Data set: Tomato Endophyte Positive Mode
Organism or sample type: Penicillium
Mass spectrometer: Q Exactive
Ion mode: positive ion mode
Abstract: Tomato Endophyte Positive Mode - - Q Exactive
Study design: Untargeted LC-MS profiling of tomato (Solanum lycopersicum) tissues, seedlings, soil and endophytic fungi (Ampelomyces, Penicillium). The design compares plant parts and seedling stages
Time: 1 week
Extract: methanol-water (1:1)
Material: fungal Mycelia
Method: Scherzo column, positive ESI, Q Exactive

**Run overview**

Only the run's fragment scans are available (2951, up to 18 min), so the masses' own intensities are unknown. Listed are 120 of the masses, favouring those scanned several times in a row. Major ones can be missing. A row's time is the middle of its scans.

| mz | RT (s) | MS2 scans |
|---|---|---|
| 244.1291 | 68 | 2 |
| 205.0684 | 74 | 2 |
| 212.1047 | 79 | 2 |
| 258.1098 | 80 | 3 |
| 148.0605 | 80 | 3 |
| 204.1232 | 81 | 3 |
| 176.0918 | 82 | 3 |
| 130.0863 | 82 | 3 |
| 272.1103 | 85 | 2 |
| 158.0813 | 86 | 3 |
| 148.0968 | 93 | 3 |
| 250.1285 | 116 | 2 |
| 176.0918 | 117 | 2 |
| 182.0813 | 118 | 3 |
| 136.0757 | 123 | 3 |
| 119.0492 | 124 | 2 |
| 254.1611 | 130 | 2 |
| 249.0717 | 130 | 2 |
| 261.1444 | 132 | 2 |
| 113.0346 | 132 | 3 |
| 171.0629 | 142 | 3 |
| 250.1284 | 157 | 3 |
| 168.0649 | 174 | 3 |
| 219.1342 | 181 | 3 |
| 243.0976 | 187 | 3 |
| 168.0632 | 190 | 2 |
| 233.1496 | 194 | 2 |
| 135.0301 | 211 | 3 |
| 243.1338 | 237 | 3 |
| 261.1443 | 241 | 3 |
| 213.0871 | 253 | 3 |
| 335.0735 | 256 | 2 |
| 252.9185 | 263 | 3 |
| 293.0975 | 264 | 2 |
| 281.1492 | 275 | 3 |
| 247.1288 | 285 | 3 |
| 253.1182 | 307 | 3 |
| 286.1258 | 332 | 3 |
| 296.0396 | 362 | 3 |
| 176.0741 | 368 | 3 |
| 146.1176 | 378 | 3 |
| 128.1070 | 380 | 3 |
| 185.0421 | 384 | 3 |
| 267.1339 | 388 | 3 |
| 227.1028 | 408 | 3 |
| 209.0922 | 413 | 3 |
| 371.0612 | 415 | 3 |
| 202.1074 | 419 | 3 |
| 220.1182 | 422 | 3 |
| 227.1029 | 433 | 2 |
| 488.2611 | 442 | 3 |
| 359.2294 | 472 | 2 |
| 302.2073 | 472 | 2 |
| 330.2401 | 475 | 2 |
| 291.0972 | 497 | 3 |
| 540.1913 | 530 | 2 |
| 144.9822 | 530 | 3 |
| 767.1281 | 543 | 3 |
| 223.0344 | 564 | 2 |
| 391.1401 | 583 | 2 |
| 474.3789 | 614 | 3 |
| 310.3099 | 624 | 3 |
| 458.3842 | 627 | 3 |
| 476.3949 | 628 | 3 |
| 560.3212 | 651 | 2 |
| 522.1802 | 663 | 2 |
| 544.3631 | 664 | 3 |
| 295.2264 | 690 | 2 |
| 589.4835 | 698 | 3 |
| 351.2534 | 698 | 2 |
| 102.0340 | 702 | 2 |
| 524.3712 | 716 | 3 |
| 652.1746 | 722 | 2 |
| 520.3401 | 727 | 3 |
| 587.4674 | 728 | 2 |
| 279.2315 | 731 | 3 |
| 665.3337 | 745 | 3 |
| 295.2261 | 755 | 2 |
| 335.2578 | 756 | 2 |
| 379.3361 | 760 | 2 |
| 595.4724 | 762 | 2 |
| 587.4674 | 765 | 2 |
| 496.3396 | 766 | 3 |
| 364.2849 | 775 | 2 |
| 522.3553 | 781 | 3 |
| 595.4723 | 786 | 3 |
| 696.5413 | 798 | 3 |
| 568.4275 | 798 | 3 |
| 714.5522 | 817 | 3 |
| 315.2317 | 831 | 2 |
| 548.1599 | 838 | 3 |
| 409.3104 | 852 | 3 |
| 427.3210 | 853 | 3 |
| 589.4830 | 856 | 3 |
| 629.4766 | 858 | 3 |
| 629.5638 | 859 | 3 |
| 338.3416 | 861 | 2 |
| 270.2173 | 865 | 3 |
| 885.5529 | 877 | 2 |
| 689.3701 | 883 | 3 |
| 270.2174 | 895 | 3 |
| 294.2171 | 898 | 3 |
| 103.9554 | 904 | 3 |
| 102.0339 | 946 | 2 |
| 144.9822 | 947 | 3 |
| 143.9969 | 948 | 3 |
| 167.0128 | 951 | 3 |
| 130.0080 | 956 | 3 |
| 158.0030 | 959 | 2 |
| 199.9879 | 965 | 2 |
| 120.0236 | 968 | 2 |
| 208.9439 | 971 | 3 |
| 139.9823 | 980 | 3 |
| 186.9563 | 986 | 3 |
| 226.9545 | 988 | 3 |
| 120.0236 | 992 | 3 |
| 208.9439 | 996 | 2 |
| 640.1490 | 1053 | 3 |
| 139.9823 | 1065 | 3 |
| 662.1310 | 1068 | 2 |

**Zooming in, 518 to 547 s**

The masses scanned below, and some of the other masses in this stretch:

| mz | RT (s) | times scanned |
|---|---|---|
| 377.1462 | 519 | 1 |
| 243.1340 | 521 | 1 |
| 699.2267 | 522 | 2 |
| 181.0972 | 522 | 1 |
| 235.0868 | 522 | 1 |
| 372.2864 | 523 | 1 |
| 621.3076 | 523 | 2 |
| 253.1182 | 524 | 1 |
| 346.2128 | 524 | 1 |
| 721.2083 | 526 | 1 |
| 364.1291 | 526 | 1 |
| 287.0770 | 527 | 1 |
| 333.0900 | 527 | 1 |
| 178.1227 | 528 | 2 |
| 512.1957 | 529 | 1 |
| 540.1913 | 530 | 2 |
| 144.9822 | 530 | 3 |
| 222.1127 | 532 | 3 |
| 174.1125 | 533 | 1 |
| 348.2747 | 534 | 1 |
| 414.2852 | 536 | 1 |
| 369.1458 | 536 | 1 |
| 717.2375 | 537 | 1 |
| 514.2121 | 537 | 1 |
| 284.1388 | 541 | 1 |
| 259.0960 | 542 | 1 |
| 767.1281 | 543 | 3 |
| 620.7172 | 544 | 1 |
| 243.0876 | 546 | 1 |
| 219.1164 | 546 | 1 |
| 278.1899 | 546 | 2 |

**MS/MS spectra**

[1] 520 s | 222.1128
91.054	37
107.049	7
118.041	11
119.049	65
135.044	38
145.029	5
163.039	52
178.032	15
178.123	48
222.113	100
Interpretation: Composition C12H16NO3+; not identified further.
Fragment ions: 91.054 C7H7+ (loss of C5H9NO3) | 107.049 C7H7O+ (loss of C5H9NO2) | 118.041 C8H6O+• | 119.049 C8H7O+ (loss of C4H9NO2) | 135.044 C8H7O2+ (loss of C4H9NO) | 145.029 C9H5O2+ | 163.039 C9H7O3+ (loss of C3H9N) | 178.123 C11H16NO+ (loss of CO2) | 222.113 C12H16NO3+ precursor

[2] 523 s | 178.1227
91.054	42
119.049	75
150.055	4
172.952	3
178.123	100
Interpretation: Composition C11H16NO+; not identified further.
Possible structures for C11H16NO [M]+ (probability): 12% [(E)-2-(4-hydroxyphenyl)ethenyl]-trimethylazanium, C[N+](C)(C)C=Cc1ccc(O)cc1 | 10% trimethyl(phenacyl)azanium, C[N+](C)(C)CC(=O)c1ccccc1 | 6% trimethyl-(4-methylbenzoyl)azanium, Cc1ccc(C(=O)[N+](C)(C)C)cc1 | 5% (2-formylphenyl)methyl-trimethylazanium, C[N+](C)(C)Cc1ccccc1C=O | 67% something else
Fragment ions: 91.054 C7H7+ (loss of C4H9NO) | 119.049 C8H7O+ (loss of C3H9N) | 178.123 C11H16NO+ precursor

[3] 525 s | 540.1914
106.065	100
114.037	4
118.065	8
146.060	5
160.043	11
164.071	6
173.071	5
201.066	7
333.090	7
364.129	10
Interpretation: Ion C26H30N5O6S+, likely [M+H]+ of C26H29N5O6S; structure open. Likely class: Peptidomimetics.
Fragment ions: 106.065 C7H8N+ | 114.037 C5H8NS+ | 118.065 C8H8N+ | 146.060 C9H8NO+ | 160.043 C6H10NO2S+ | 164.071 C9H10NO2+ | 173.071 C10H9N2O+

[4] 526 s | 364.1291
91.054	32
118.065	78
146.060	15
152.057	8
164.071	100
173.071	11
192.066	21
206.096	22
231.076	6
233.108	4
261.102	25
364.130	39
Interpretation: Composition C20H18N3O4+; not identified further.
Fragment ions: 91.054 C7H7+ | 118.065 C8H8N+ | 146.060 C9H8NO+ | 164.071 C9H10NO2+ | 173.071 C10H9N2O+ (loss of C10H9NO3) | 192.066 C10H10NO3+ (loss of C10H8N2O) | 206.096 C15H12N+ (loss of C5H6N2O4) | 231.076 C12H11N2O3+ (loss of C8H7NO) | 233.108 C16H13N2+ (loss of C4H5NO4) | 261.102 C17H13N2O+ (loss of C3H5NO3) | 364.130 C20H18N3O4+ precursor

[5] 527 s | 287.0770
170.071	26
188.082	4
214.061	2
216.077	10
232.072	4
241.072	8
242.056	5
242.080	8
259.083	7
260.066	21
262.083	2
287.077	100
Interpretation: Tentative composition C13H11N4O4+. Likely class: Pteridines and derivatives.
Fragment ions: 170.071 C10H8N3+ (loss of C3H3NO4) | 188.082 C10H10N3O+ (loss of C3HNO3) | 214.061 C11H8N3O2+ (loss of C2H3NO2) | 216.077 C11H10N3O2+ (loss of C2HNO2) | 232.072 C11H10N3O3+ (loss of C2HNO) | 241.072 C12H9N4O2+ (loss of CH2O2) | 242.056 C12H8N3O3+ (loss of CH3NO) | 242.080 C12H10N4O2+• | 259.083 C12H11N4O3+ (loss of CO) | 260.066 C12H10N3O4+ (loss of HCN) | 287.077 C13H11N4O4+ precursor

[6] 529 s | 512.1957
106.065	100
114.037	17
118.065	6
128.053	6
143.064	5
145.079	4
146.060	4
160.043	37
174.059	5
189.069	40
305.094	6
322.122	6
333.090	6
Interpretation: Ion C25H30N5O5S+, likely [M+H]+ of C25H29N5O5S; structure open.
Fragment ions: 106.065 C7H8N+ | 114.037 C5H8NS+ | 118.065 C8H8N+ | 128.053 C6H10NS+ | 143.064 C6H11N2S+ | 145.079 C6H13N2S+ | 146.060 C9H8NO+ | 160.043 C6H10NO2S+ | 174.059 C7H12NO2S+

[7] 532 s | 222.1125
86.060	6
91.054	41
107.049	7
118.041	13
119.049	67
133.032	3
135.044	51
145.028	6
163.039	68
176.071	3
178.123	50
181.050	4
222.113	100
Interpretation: Composition C12H16NO3+; not identified further.
Fragment ions: 86.060 C4H8NO+ (loss of C8H8O2) | 91.054 C7H7+ (loss of C5H9NO3) | 107.049 C7H7O+ (loss of C5H9NO2) | 118.041 C8H6O+• | 119.049 C8H7O+ (loss of C4H9NO2) | 135.044 C8H7O2+ (loss of C4H9NO) | 145.028 C9H5O2+ | 163.039 C9H7O3+ (loss of C3H9N) | 176.071 C10H10NO2+ (loss of C2H6O) | 178.123 C11H16NO+ (loss of CO2) | 222.113 C12H16NO3+ precursor

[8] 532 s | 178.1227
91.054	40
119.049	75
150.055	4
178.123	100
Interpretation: Composition C11H16NO+; not identified further.
Possible structures for C11H16NO [M]+ (probability): 12% [(E)-2-(4-hydroxyphenyl)ethenyl]-trimethylazanium, C[N+](C)(C)C=Cc1ccc(O)cc1 | 10% trimethyl(phenacyl)azanium, C[N+](C)(C)CC(=O)c1ccccc1 | 6% trimethyl-(4-methylbenzoyl)azanium, Cc1ccc(C(=O)[N+](C)(C)C)cc1 | 5% (2-formylphenyl)methyl-trimethylazanium, C[N+](C)(C)Cc1ccccc1C=O | 67% something else
Fragment ions: 91.054 C7H7+ (loss of C4H9NO) | 119.049 C8H7O+ (loss of C3H9N) | 178.123 C11H16NO+ precursor

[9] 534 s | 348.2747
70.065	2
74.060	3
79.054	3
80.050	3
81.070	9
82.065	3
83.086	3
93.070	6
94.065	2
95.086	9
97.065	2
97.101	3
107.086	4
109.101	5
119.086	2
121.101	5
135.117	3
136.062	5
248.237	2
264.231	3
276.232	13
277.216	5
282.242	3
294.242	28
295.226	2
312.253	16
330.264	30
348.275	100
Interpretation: Ion C18H38NO5+, likely [M+H]+ of C18H37NO5; structure open.
Fragment ions: 70.065 C4H8N+ | 74.060 C3H8NO+ | 79.054 C6H7+ | 80.050 C5H6N+ | 81.070 C6H9+ | 82.065 C5H8N+ | 83.086 C6H11+ | 93.070 C7H9+ | 94.065 C6H8N+ | 95.086 C7H11+ | 97.065 C6H9O+ | 97.101 C7H13+ | 107.086 C8H11+ | 109.101 C8H13+ | 119.086 C9H11+ | 121.101 C9H13+ | 135.117 C10H15+ | 248.237 C17H30N+ | 276.232 C18H30NO+ | 277.216 C18H29O2+ | 282.242 C17H32NO2+ | 294.242 C18H32NO2+ (loss of 3 H2O) | 295.226 C18H31O3+ (loss of 2 H2O + NH3) | 312.253 C18H34NO3+ (loss of 2 H2O) | 330.264 C18H36NO4+ (loss of H2O) | 348.275 C18H38NO5+ precursor

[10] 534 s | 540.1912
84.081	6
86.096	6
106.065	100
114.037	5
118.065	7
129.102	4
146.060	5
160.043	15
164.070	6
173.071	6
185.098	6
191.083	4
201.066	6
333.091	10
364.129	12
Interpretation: Ion C26H30N5O6S+, likely [M+H]+ of C26H29N5O6S; structure open. Likely class: Peptidomimetics.
Fragment ions: 84.081 C5H10N+ | 86.096 C5H12N+ | 106.065 C7H8N+ | 114.037 C5H8NS+ | 118.065 C8H8N+ | 129.102 C6H13N2O+ | 146.060 C9H8NO+ | 160.043 C6H10NO2S+ | 164.070 C9H10NO2+ | 173.071 C10H9N2O+ | 191.083 C10H11N2O2+

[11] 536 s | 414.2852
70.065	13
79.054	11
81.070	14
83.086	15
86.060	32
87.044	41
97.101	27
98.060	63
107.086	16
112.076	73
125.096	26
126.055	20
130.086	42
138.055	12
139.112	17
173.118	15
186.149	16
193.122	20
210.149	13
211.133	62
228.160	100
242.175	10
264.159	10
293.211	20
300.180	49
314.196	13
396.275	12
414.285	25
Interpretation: Ion C22H40NO6+, likely [M+H]+ of C22H39NO6; structure open.
Fragment ions: 70.065 C4H8N+ | 79.054 C6H7+ | 81.070 C6H9+ | 83.086 C6H11+ | 86.060 C4H8NO+ | 87.044 C4H7O2+ | 97.101 C7H13+ | 98.060 C5H8NO+ | 107.086 C8H11+ | 112.076 C6H10NO+ | 125.096 C8H13O+ | 126.055 C6H8NO2+ | 130.086 C6H12NO2+ | 138.055 C7H8NO2+ | 139.112 C9H15O+ | 173.118 C9H17O3+ | 186.149 C10H20NO2+ | 193.122 C12H17O2+ | 210.149 C12H20NO2+ | 211.133 C12H19O3+ | 228.160 C12H22NO3+ (loss of C10H18O3) | 242.175 C13H24NO3+ (loss of C9H16O3) | 293.211 C18H29O3+ (loss of C4H11NO3) | 300.180 C15H26NO5+ (loss of C7H14O) | 314.196 C16H28NO5+ (loss of C6H12O) | 396.275 C22H38NO5+ (loss of H2O) | 414.285 C22H40NO6+ precursor

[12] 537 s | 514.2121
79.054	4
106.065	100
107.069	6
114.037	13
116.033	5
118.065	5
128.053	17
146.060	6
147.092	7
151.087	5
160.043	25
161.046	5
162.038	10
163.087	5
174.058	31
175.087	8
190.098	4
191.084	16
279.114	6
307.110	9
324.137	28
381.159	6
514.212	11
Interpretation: Ion C25H32N5O5S+, likely [M+H]+ of C25H31N5O5S; structure open.
Possible structures for C25H31N5O5S [M+H]+ (probability): 11% CC1(C)SC(CNC(=O)C(NC(=O)CNC(=O)C(N)c2ccccc2)c2ccccc2)NC1C(=O)O (in silico) | 89% something else
Fragment ions: 79.054 C6H7+ | 106.065 C7H8N+ | 114.037 C5H8NS+ | 118.065 C8H8N+ | 128.053 C6H10NS+ | 146.060 C9H8NO+ | 147.092 C9H11N2+ | 151.087 C8H11N2O+ | 160.043 C6H10NO2S+ | 162.038 C9H8NS+ | 163.087 C9H11N2O+ | 174.058 C7H12NO2S+ | 175.087 C10H11N2O+ | 190.098 C10H12N3O+ | 191.084 C7H15N2O2S+ | 324.137 C15H22N3O3S+ (loss of C10H10N2O2) | 381.159 C17H25N4O4S+ (loss of C8H7NO) | 514.212 C25H32N5O5S+ precursor

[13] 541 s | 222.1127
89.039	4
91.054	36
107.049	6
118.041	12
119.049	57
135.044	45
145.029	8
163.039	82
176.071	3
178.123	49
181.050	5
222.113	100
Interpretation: Composition C12H16NO3+; not identified further.
Fragment ions: 89.039 C7H5+ (loss of C5H11NO3) | 91.054 C7H7+ (loss of C5H9NO3) | 107.049 C7H7O+ (loss of C5H9NO2) | 118.041 C8H6O+• | 119.049 C8H7O+ (loss of C4H9NO2) | 135.044 C8H7O2+ (loss of C4H9NO) | 145.029 C9H5O2+ | 163.039 C9H7O3+ (loss of C3H9N) | 176.071 C10H10NO2+ (loss of C2H6O) | 178.123 C11H16NO+ (loss of CO2) | 222.113 C12H16NO3+ precursor

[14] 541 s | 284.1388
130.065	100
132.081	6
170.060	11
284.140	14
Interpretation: Putatively cyclo(L-Trp-L-Pro) (C16H17N3O2, [M+H]+): C(c1c[nH]c2ccccc12)C1NC(=O)C2CCCN2C1=O.
Fragment ions: 130.065 C9H8N+ indolylmethyl (quinolinium) | 132.081 C9H10N+ (*Cc1c[nH]c2ccccc12) | 170.060 C11H8NO+ (loss of C5H10N2O) | 284.140 C16H18N3O2+ precursor

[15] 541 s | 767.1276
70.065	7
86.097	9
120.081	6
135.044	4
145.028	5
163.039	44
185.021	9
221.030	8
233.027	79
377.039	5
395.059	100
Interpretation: Composition C30H32NaO22+; not identified further. Likely class: Organooxygen compounds.
Fragment ions: 135.044 C8H7O2+ | 145.028 C9H5O2+ | 163.039 C9H7O3+ | 185.021 C9H6NaO3+ | 221.030 C7H9O8+ | 233.027 C6H10NaO8+ | 395.059 C15H16NaO11+

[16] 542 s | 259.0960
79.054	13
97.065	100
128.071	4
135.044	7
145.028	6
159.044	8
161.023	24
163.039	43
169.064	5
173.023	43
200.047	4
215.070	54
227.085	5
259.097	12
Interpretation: Composition C15H15O4+; not identified further.
Fragment ions: 79.054 C6H7+ (loss of C9H8O4) | 97.065 C6H9O+ (loss of C9H6O3) | 135.044 C8H7O2+ (loss of C7H8O2) | 145.028 C9H5O2+ (loss of C6H10O2) | 159.044 C10H7O2+ (loss of C5H8O2) | 161.023 C9H5O3+ (loss of C6H10O) | 163.039 C9H7O3+ (loss of C6H8O) | 169.064 C12H9O+ (loss of C3H6O3) | 215.070 C13H11O3+ (loss of C2H4O) | 259.097 C15H15O4+ precursor

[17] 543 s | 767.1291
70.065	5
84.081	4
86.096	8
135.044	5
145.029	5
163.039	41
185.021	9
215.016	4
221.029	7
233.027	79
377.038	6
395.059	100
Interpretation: Composition C30H32NaO22+; not identified further.
Fragment ions: 135.044 C8H7O2+ | 145.029 C9H5O2+ | 163.039 C9H7O3+ | 185.021 C9H6NaO3+ | 215.016 C6H8NaO7+ | 221.029 C7H9O8+ | 233.027 C6H10NaO8+ | 395.059 C15H16NaO11+

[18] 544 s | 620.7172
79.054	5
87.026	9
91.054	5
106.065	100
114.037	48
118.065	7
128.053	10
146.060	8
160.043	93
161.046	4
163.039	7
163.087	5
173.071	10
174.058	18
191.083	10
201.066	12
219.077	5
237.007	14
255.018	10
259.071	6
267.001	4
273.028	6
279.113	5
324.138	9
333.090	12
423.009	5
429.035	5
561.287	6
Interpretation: By mass alone: 118.065 C8H8N+, 106.065 C7H8N+, 91.054 C7H7+. No confident formula. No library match.

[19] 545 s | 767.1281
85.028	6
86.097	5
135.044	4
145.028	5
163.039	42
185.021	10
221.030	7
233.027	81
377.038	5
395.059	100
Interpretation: Composition C30H32NaO22+; not identified further. Likely class: Organooxygen compounds.
Fragment ions: 85.028 C4H5O2+ | 135.044 C8H7O2+ | 145.028 C9H5O2+ | 163.039 C9H7O3+ | 185.021 C9H6NaO3+ | 221.030 C7H9O8+ | 233.027 C6H10NaO8+ | 395.059 C15H16NaO11+

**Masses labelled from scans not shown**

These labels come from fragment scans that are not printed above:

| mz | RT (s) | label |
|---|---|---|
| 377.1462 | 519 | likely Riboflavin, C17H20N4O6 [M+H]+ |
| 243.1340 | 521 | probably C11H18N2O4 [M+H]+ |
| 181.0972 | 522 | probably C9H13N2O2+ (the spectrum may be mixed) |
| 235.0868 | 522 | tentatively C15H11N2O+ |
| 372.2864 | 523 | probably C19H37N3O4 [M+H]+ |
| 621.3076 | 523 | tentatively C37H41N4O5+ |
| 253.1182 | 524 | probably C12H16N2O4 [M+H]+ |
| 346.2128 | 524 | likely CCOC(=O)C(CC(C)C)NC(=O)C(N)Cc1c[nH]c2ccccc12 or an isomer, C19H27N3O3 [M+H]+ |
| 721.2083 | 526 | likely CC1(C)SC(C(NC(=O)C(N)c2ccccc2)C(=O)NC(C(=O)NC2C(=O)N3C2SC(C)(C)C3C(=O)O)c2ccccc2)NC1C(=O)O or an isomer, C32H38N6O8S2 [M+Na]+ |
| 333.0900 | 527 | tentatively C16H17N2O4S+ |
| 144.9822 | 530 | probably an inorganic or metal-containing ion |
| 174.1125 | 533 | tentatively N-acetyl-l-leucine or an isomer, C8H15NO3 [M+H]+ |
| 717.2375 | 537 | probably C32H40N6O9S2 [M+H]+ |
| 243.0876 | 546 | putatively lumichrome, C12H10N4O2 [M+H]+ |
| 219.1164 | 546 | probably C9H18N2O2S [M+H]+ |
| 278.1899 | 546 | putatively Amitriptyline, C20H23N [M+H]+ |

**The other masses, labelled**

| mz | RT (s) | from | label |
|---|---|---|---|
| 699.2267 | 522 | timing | probably [M+H]+ of the molecule that gives 721.2083 (C32H38N6O8S2) |
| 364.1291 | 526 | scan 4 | C20H18N3O4+ |
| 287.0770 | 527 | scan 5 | tentatively C13H11N4O4+ |
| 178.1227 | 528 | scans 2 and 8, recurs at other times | C11H16NO+ (perhaps background, or a peak's tail) |
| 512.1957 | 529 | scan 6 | probably C25H29N5O5S [M+H]+ |
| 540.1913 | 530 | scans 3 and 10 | probably C26H29N5O6S [M+H]+ |
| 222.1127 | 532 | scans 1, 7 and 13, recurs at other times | C12H16NO3+ (perhaps background, or a peak's tail) |
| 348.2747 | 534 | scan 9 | probably C18H37NO5 [M+H]+ |
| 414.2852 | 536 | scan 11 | probably C22H39NO6 [M+H]+ |
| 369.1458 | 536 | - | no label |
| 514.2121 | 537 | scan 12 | probably C25H31N5O5S [M+H]+ |
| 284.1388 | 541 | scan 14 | putatively cyclo(L-Trp-L-Pro), C16H17N3O2 [M+H]+ |
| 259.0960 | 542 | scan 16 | C15H15O4+ |
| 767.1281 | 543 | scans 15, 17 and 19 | C30H32NaO22+ |
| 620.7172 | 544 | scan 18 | no label |

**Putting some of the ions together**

- At 526 s, 2 masses probably come from one molecule, likely CC1(C)SC(C(NC(=O)C(N)c2ccccc2)C(=O)NC(C(=O)NC2C(=O)N3C2SC(C)(C)C3C(=O)O)c2ccccc2)NC1C(=O)O or an isomer (C32H38N6O8S2): 721.2083 [M+Na]+ and 699.2267 [M+H]+.